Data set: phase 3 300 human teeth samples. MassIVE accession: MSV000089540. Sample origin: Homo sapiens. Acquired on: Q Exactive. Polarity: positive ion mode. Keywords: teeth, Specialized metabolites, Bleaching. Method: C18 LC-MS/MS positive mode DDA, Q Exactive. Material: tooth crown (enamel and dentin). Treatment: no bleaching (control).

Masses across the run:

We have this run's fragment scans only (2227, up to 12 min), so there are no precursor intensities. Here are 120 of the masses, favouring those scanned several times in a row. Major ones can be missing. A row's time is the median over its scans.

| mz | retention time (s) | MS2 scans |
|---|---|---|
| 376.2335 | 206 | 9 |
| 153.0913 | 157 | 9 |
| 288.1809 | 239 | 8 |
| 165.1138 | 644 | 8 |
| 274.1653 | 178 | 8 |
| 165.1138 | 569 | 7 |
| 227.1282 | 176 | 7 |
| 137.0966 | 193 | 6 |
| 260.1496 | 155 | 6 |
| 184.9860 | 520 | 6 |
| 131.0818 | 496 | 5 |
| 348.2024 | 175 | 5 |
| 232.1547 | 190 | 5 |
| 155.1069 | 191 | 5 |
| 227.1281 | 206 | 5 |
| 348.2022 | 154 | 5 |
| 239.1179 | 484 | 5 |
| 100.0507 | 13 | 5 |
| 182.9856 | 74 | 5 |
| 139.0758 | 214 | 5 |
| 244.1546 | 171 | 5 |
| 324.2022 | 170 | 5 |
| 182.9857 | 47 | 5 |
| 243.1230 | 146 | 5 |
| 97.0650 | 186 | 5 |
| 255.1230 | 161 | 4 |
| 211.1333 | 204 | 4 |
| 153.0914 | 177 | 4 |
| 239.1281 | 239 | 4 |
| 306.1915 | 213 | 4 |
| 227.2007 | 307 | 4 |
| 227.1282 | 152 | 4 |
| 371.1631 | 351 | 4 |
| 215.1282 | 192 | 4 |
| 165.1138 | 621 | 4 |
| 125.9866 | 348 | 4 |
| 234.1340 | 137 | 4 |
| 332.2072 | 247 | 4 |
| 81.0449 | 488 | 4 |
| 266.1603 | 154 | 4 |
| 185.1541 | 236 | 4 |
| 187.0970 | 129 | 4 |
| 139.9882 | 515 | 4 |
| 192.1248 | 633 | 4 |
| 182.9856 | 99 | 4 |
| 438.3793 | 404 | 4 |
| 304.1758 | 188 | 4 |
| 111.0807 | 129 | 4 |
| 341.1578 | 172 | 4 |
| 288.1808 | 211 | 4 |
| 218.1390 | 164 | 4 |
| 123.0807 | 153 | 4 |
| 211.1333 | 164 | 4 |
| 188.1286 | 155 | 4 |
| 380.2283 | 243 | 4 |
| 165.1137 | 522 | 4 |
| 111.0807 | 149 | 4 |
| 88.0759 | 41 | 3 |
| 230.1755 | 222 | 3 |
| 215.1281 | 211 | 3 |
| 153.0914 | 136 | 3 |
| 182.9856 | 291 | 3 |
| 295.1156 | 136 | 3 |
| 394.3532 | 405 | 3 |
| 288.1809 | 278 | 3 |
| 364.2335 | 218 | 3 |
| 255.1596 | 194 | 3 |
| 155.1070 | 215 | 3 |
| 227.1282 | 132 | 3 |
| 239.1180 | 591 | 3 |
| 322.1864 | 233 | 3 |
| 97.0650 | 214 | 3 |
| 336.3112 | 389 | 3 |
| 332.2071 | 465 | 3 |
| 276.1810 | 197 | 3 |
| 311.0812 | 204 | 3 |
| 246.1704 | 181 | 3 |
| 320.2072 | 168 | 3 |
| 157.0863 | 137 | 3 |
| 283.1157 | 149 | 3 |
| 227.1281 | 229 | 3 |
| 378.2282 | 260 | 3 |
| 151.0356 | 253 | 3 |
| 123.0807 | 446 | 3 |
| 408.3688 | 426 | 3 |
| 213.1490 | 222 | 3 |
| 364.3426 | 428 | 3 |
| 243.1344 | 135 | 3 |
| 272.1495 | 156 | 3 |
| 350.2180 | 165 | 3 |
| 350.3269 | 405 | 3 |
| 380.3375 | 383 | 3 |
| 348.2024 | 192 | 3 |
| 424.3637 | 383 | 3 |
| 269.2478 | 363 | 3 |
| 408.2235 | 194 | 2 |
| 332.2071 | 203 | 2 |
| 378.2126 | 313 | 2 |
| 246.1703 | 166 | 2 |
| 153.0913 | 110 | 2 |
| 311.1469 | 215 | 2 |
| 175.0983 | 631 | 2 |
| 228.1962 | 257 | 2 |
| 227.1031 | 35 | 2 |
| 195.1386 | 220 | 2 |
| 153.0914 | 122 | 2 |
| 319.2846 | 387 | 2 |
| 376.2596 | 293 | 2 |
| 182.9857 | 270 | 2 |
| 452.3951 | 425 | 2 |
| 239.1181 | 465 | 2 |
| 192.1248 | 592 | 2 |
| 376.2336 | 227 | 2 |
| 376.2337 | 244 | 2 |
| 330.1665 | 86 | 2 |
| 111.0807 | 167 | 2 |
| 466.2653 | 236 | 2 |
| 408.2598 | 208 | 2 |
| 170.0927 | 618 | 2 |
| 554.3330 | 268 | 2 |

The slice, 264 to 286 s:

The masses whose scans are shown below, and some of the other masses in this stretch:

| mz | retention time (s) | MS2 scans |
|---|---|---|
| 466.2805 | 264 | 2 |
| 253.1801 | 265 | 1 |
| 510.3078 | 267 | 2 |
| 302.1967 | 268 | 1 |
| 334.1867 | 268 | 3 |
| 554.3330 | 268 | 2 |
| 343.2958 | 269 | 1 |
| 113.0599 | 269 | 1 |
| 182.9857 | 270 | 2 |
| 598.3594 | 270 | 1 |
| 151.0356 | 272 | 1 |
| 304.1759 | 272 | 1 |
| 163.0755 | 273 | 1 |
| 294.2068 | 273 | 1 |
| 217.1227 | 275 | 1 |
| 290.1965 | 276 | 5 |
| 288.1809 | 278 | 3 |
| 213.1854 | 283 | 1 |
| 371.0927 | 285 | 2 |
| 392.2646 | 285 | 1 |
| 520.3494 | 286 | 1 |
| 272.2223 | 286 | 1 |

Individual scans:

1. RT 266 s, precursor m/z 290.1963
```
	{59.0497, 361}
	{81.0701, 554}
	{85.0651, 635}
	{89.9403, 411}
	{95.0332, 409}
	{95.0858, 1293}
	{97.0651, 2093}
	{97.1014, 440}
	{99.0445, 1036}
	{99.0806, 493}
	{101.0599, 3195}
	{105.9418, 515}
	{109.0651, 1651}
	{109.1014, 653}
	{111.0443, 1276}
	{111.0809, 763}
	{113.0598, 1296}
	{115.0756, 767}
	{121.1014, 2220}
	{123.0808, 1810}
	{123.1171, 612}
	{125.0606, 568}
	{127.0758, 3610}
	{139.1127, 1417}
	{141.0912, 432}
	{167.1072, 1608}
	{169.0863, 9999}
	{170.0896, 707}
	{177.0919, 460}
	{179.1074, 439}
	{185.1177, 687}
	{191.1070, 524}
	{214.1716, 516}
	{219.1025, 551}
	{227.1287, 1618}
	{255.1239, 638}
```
Likely formula C14H24O5 ([M+NH4]+, ion C14H28NO5+).
Assigned peaks: 81.0701 C6H9+; 85.0651 C5H9O+; 95.0332 C2H7O4+; 95.0858 C7H11+; 97.0651 C6H9O+; 97.1014 C7H13+; 99.0445 C5H7O2+; 99.0806 C6H11O+; 101.0599 C5H9O2+; 109.0651 C7H9O+; 109.1014 C8H13+; 111.0443 C6H7O2+; 111.0809 C7H11O+; 113.0598 C6H9O2+; 115.0756 C6H11O2+; 121.1014 C9H13+; 123.1171 C9H15+; 125.0606 C7H9O2+; 127.0758 C7H11O2+; 139.1127 C9H15O+; 141.0912 C8H13O2+; 177.0919 C11H13O2+; 179.1074 C11H15O2+; 185.1177 C10H17O3+; 191.1070 C12H15O2+; 227.1287 C12H19O4+

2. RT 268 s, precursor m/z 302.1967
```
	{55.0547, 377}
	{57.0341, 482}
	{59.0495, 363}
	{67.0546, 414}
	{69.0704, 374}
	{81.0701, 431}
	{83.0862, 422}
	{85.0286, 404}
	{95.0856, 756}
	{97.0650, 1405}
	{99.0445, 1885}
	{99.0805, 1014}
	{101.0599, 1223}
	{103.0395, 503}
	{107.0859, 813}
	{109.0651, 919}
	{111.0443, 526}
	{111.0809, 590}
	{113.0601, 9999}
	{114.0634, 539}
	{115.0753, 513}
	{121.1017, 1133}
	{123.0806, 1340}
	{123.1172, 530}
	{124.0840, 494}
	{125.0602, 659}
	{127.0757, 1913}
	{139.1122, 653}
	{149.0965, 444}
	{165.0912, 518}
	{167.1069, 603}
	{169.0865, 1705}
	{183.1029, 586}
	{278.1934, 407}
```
Likely formula C15H24O5 ([M+NH4]+, ion C15H28NO5+).
Assigned peaks: 57.0341 C3H5O+; 67.0546 C5H7+; 81.0701 C6H9+; 83.0862 C6H11+; 85.0286 C4H5O2+; 95.0856 C7H11+; 97.0650 C6H9O+; 99.0445 C5H7O2+; 99.0805 C6H11O+; 101.0599 C5H9O2+; 103.0395 C4H7O3+; 107.0859 C8H11+; 109.0651 C7H9O+; 111.0443 C6H7O2+; 111.0809 C7H11O+; 113.0601 C6H9O2+; 115.0753 C6H11O2+; 121.1017 C9H13+; 123.1172 C9H15+; 125.0602 C7H9O2+; 127.0757 C7H11O2+; 139.1122 C9H15O+; 149.0965 C10H13O+; 165.0912 C10H13O2+; 167.1069 C10H15O2+; 169.0865 C9H13O3+; 183.1029 C10H15O3+

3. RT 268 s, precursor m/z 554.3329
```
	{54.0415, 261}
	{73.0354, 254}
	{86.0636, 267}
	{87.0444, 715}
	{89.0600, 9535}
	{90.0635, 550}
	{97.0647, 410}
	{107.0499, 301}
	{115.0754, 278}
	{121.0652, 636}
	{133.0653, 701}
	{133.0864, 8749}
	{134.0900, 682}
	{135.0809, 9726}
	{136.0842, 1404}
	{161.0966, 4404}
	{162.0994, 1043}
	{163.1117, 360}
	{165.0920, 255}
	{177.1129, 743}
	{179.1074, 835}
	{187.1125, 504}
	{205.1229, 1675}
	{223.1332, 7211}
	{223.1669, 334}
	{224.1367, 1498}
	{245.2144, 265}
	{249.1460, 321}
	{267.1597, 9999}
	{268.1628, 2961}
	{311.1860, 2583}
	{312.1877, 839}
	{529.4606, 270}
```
Likely formula C29H44O9 ([M+NH4]+, ion C29H48NO9+).
Chance of each structure for C29H44O9 [M+NH4]+: CC(C)(c1ccc(OCCOCCOCCO)cc1)c1ccc(OCCOCCOCCOCCO)cc1 (in silico), p=16%; CC(C)(c1ccc(OCCOCCOCCO)cc1)c1ccc(OCCOCCOCCO)c(CCO)c1, p=6%; none of these, p=78%
Assigned peaks: 87.0444 C4H7O2+; 89.0600 C4H9O2+; 97.0647 C6H9O+; 121.0652 C8H9O+; 133.0653 C9H9O+; 133.0864 C6H13O3+; 135.0809 C9H11O+; 161.0966 C11H13O+; 177.1129 C8H17O4+; 179.1074 C11H15O2+; 187.1125 C13H15O+; 205.1229 C13H17O2+; 223.1332 C13H19O3+; 267.1597 C15H23O4+; 311.1860 C17H27O5+

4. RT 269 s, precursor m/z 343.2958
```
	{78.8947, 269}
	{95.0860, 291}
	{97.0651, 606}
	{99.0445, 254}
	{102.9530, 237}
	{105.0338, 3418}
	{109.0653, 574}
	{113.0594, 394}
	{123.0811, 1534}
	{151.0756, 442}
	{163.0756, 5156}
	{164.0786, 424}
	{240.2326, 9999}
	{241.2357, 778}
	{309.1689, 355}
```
Ion formula C19H39N2O3+; adduct and structure open.
Assigned peaks: 97.0651 C6H9O+; 105.0338 C7H5O+; 109.0653 C7H9O+; 151.0756 C9H11O2+; 163.0756 C10H11O2+; 240.2326 C15H30NO+

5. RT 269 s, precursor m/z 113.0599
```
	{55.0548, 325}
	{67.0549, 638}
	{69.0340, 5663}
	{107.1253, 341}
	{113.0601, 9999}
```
Likely formula C6H8O2 ([M+H]+, ion C6H9O2+).
Chance of each structure for C6H8O2 [M+H]+: 4-ethenoxybut-3-en-2-one, C=COC=CC(C)=O, p=9%; 4-ethenoxybut-2-enal, C=COCC=CC=O, p=7%; 4,6-dioxatricyclo[3.3.0.02,8]octane, C1OC2OCC3C1C23, p=6%; none of these, p=78%
Assigned peaks: 55.0548 C4H7+; 67.0549 C5H7+; 69.0340 C4H5O+; 113.0601 C6H9O2+ (precursor)

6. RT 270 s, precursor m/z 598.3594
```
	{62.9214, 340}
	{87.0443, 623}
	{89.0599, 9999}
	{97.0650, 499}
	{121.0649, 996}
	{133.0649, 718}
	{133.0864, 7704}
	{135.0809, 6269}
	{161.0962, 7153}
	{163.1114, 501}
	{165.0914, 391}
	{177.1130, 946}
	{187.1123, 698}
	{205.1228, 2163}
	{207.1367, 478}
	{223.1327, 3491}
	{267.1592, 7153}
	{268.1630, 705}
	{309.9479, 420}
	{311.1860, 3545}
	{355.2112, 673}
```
Tentatively CC(C)(c1ccc(OCCOCCOCCOCCO)cc1)c1ccc(OCCOCCOCCOCCO)cc1 or a related isomer (C31H48O10, [M+NH4]+). Likely class: Benzene and substituted derivatives.
Chance of each structure for C31H48O10 [M+NH4]+: CC(C)(c1ccc(OCCOCCOCCOCCO)cc1)c1ccc(OCCOCCOCCOCCO)cc1, p=37%; CCC(c1ccc(OCCOCCOCCOCCO)cc1)c1ccc(OCCOCCOCCOCCO)cc1, p=7%; CC(C)(c1ccc(OCCOCCOCCO)cc1)c1ccc(OCCOCCOCCOCCO)c(CCO)c1, p=3%; none of these, p=53%
Assigned peaks: 87.0443 C4H7O2+; 89.0599 C4H9O2+; 97.0650 C6H9O+; 121.0649 C8H9O+; 133.0649 C9H9O+; 133.0864 C6H13O3+; 135.0809 C9H11O+; 161.0962 C11H13O+; 163.1114 C11H15O+; 177.1130 C8H17O4+; 187.1123 C13H15O+; 205.1228 C13H17O2+; 223.1327 C13H19O3+; 267.1592 C15H23O4+; 311.1860 C17H27O5+; 355.2112 C19H31O6+

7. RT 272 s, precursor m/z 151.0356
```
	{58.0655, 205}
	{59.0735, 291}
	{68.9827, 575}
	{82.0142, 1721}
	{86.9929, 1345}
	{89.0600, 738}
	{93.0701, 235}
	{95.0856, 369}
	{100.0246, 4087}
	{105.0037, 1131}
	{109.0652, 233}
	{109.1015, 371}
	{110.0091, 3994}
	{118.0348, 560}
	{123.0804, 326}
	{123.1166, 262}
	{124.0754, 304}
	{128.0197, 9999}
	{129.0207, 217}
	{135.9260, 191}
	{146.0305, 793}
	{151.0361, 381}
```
Likely magnesium adduct ion: MgC5H7N2O2+.

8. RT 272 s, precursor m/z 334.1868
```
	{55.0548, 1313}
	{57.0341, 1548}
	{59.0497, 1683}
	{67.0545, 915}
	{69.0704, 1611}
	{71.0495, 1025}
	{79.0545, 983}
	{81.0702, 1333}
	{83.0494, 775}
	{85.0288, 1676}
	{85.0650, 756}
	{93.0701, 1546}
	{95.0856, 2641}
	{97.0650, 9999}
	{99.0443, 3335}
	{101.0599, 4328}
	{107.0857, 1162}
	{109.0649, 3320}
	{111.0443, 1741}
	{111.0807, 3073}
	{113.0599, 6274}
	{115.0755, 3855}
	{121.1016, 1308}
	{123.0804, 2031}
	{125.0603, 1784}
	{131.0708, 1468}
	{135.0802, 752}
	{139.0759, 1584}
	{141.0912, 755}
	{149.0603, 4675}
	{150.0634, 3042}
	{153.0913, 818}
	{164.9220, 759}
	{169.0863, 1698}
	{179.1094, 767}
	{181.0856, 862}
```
Likely formula C15H24O7 ([M+NH4]+, ion C15H28NO7+).
Chance of each structure for C15H24O7 [M+NH4]+: CC1(C)OCC(C2OC(C)(C)OC2C2OC(C)(C)OC2=O)O1, p=11%; none of these, p=89%
Assigned peaks: 55.0548 C4H7+; 57.0341 C3H5O+; 59.0497 C3H7O+; 67.0545 C5H7+; 69.0704 C5H9+; 71.0495 C4H7O+; 79.0545 C6H7+; 81.0702 C6H9+; 83.0494 C5H7O+; 85.0288 C4H5O2+; 85.0650 C5H9O+; 93.0701 C7H9+; 95.0856 C7H11+; 97.0650 C6H9O+; 99.0443 C5H7O2+; 101.0599 C5H9O2+; 107.0857 C8H11+; 109.0649 C7H9O+; 111.0443 C6H7O2+; 111.0807 C7H11O+; 113.0599 C6H9O2+; 115.0755 C6H11O2+; 121.1016 C9H13+; 125.0603 C7H9O2+; 131.0708 C6H11O3+; 135.0802 C9H11O+; 139.0759 C8H11O2+; 141.0912 C8H13O2+; 149.0603 C9H9O2+; 153.0913 C9H13O2+; 169.0863 C9H13O3+; 181.0856 C10H13O3+

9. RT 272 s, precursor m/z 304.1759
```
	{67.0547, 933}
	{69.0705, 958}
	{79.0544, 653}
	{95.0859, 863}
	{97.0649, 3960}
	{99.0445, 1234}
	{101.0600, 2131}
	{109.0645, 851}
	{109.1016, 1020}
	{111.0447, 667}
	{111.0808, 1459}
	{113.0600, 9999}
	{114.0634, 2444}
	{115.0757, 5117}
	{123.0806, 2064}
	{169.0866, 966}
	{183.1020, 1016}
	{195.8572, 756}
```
Likely formula C14H22O6 ([M+NH4]+, ion C14H26NO6+).
Assigned peaks: 67.0547 C5H7+; 69.0705 C5H9+; 79.0544 C6H7+; 95.0859 C7H11+; 97.0649 C6H9O+; 99.0445 C5H7O2+; 101.0600 C5H9O2+; 109.0645 C7H9O+; 109.1016 C8H13+; 111.0447 C6H7O2+; 111.0808 C7H11O+; 113.0600 C6H9O2+; 115.0757 C6H11O2+; 169.0866 C9H13O3+; 183.1020 C10H15O3+

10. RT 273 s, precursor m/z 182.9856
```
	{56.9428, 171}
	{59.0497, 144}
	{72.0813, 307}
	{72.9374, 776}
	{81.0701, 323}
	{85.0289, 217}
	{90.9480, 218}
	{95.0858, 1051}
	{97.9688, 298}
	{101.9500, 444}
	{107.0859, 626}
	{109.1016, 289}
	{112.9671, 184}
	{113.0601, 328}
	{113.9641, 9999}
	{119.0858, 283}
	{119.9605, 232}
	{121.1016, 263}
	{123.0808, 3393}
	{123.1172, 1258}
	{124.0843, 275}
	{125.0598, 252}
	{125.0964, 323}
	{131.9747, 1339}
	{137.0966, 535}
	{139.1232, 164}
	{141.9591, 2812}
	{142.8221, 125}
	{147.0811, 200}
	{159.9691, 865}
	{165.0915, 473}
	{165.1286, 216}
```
Likely iron adduct ion: FeC5H7N2O2+.

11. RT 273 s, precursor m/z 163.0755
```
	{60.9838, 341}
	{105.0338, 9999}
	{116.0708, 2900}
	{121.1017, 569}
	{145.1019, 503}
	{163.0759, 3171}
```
Likely formula C10H10O2 ([M+H]+, ion C10H11O2+).
Chance of each structure for C10H10O2 [M+H]+: Allyl benzoate, C=CCOC(=O)c1ccccc1, p=25%; 1-hexa-1,3,5-triynoxybutan-2-ol, C#CC#CC#COCC(O)CC, p=14%; 3-methyl-2,4-benzodioxepine, CC1OC=c2ccccc2=CO1, p=11%; none of these, p=50%
Assigned peaks: 105.0338 C7H5O+; 163.0759 C10H11O2+ (precursor)

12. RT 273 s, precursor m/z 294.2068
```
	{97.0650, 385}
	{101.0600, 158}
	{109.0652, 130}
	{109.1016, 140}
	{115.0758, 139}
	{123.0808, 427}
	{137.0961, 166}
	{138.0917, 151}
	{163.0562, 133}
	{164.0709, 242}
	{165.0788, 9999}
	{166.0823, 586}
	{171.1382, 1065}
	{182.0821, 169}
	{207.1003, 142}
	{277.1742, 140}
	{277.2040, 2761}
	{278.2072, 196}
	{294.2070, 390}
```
Likely formula C17H27NO3 ([M+H]+, ion C17H28NO3+).
Assigned peaks: 165.0788 C9H11NO2+•; 171.1382 C10H19O2+; 277.2040 C17H27NO2+•; 294.2070 C17H28NO3+ (precursor)

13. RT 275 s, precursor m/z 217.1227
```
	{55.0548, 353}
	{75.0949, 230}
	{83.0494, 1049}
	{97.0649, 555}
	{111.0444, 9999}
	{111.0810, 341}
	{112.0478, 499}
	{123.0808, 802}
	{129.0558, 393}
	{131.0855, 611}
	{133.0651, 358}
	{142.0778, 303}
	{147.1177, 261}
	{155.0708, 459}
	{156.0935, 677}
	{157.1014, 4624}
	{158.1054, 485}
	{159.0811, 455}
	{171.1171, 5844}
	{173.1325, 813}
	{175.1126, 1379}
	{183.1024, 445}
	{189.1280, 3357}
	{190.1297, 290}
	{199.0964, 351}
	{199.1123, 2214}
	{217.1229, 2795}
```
Ion formula C14H17O2+; adduct and structure open.
Assigned peaks: 83.0494 C5H7O+; 97.0649 C6H9O+; 111.0444 C6H7O2+; 131.0855 C10H11+; 157.1014 C12H13+; 159.0811 C11H11O+; 171.1171 C13H15+; 173.1325 C13H17+; 175.1126 C12H15O+; 189.1280 C13H17O+; 199.1123 C14H15O+; 217.1229 C14H17O2+ (precursor)

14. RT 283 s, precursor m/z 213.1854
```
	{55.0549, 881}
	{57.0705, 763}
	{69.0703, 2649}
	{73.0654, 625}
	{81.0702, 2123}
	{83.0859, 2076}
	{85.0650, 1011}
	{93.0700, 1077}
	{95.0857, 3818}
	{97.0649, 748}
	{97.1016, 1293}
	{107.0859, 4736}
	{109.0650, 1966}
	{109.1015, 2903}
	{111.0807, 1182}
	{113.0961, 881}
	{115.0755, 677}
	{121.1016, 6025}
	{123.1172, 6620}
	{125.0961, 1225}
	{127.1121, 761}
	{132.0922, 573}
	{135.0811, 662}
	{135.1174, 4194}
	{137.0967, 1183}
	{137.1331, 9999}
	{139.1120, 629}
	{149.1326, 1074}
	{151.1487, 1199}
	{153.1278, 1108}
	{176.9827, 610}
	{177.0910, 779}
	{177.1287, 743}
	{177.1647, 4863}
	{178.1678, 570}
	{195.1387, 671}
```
Likely formula C13H24O2 ([M+H]+, ion C13H25O2+).
Assigned peaks: 55.0549 C4H7+; 57.0705 C4H9+; 69.0703 C5H9+; 73.0654 C4H9O+; 81.0702 C6H9+; 83.0859 C6H11+; 85.0650 C5H9O+; 93.0700 C7H9+; 95.0857 C7H11+; 97.0649 C6H9O+; 97.1016 C7H13+; 107.0859 C8H11+; 109.0650 C7H9O+; 109.1015 C8H13+; 111.0807 C7H11O+; 113.0961 C7H13O+; 115.0755 C6H11O2+; 123.1172 C9H15+; 125.0961 C8H13O+; 127.1121 C8H15O+; 135.1174 C10H15+; 137.1331 C10H17+; 139.1120 C9H15O+; 149.1326 C11H17+; 151.1487 C11H19+; 153.1278 C10H17O+; 177.1647 C13H21+

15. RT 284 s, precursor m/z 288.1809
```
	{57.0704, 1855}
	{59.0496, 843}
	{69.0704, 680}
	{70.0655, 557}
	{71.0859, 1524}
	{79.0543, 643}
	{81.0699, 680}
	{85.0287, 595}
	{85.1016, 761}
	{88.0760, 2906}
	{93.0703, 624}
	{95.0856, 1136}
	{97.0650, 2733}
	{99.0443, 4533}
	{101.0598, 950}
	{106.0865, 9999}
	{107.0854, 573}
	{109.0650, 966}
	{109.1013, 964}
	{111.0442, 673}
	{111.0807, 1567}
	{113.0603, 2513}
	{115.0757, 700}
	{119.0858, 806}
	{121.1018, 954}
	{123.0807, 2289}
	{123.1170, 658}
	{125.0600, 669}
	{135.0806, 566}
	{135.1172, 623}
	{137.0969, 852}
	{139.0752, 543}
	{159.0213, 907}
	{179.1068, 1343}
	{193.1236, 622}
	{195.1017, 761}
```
Ion formula C14H26NO5+; adduct and structure open.
Assigned peaks: 57.0704 C4H9+; 59.0496 C3H7O+; 69.0704 C5H9+; 71.0859 C5H11+; 79.0543 C6H7+; 81.0699 C6H9+; 85.0287 C4H5O2+; 85.1016 C6H13+; 93.0703 C7H9+; 95.0856 C7H11+; 97.0650 C6H9O+; 99.0443 C5H7O2+; 101.0598 C5H9O2+; 107.0854 C8H11+; 109.0650 C7H9O+; 109.1013 C8H13+; 111.0442 C6H7O2+; 111.0807 C7H11O+; 113.0603 C6H9O2+; 115.0757 C6H11O2+; 119.0858 C9H11+; 121.1018 C9H13+; 123.1170 C9H15+; 125.0600 C7H9O2+; 135.0806 C9H11O+; 135.1172 C10H15+; 137.0969 C9H13O+; 139.0752 C8H11O2+; 179.1068 C11H15O2+; 193.1236 C12H17O2+; 195.1017 C11H15O3+

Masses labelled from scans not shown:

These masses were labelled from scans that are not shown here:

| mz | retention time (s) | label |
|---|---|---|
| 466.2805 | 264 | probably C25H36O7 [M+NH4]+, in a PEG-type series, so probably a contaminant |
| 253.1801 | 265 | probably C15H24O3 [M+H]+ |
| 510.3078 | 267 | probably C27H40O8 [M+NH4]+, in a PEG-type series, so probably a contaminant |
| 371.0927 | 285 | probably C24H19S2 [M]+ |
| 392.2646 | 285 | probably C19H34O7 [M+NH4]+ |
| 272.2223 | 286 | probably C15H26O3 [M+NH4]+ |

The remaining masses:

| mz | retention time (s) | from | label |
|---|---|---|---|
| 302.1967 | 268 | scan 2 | probably C15H24O5 [M+NH4]+ |
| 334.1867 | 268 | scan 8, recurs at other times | probably C15H24O7 [M+NH4]+ (perhaps background, or a peak's tail) |
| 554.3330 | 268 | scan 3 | probably C29H44O9 [M+NH4]+, in a PEG-type series, so probably a contaminant |
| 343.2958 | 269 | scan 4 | C19H39N2O3+ |
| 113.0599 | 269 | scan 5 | probably C6H8O2 [M+H]+ |
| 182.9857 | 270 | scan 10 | probably an iron adduct ion |
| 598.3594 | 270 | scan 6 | tentatively CC(C)(c1ccc(OCCOCCOCCOCCO)cc1)c1ccc(OCCOCCOCCOCCO)cc1 or an isomer, C31H48O10 [M+NH4]+, usually a lab contaminant |
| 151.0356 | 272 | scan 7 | probably a magnesium adduct ion |
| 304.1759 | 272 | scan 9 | probably C14H22O6 [M+NH4]+ |
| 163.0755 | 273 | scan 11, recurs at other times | probably C10H10O2 [M+H]+ (perhaps background, or a peak's tail) |
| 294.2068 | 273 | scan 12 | probably C17H27NO3 [M+H]+ |
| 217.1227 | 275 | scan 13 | C14H17O2+ |
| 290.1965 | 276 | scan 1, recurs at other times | probably C14H24O5 [M+NH4]+ (perhaps background, or a peak's tail) |
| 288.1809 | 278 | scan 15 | C14H26NO5+ |
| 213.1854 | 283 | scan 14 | probably C13H24O2 [M+H]+ |
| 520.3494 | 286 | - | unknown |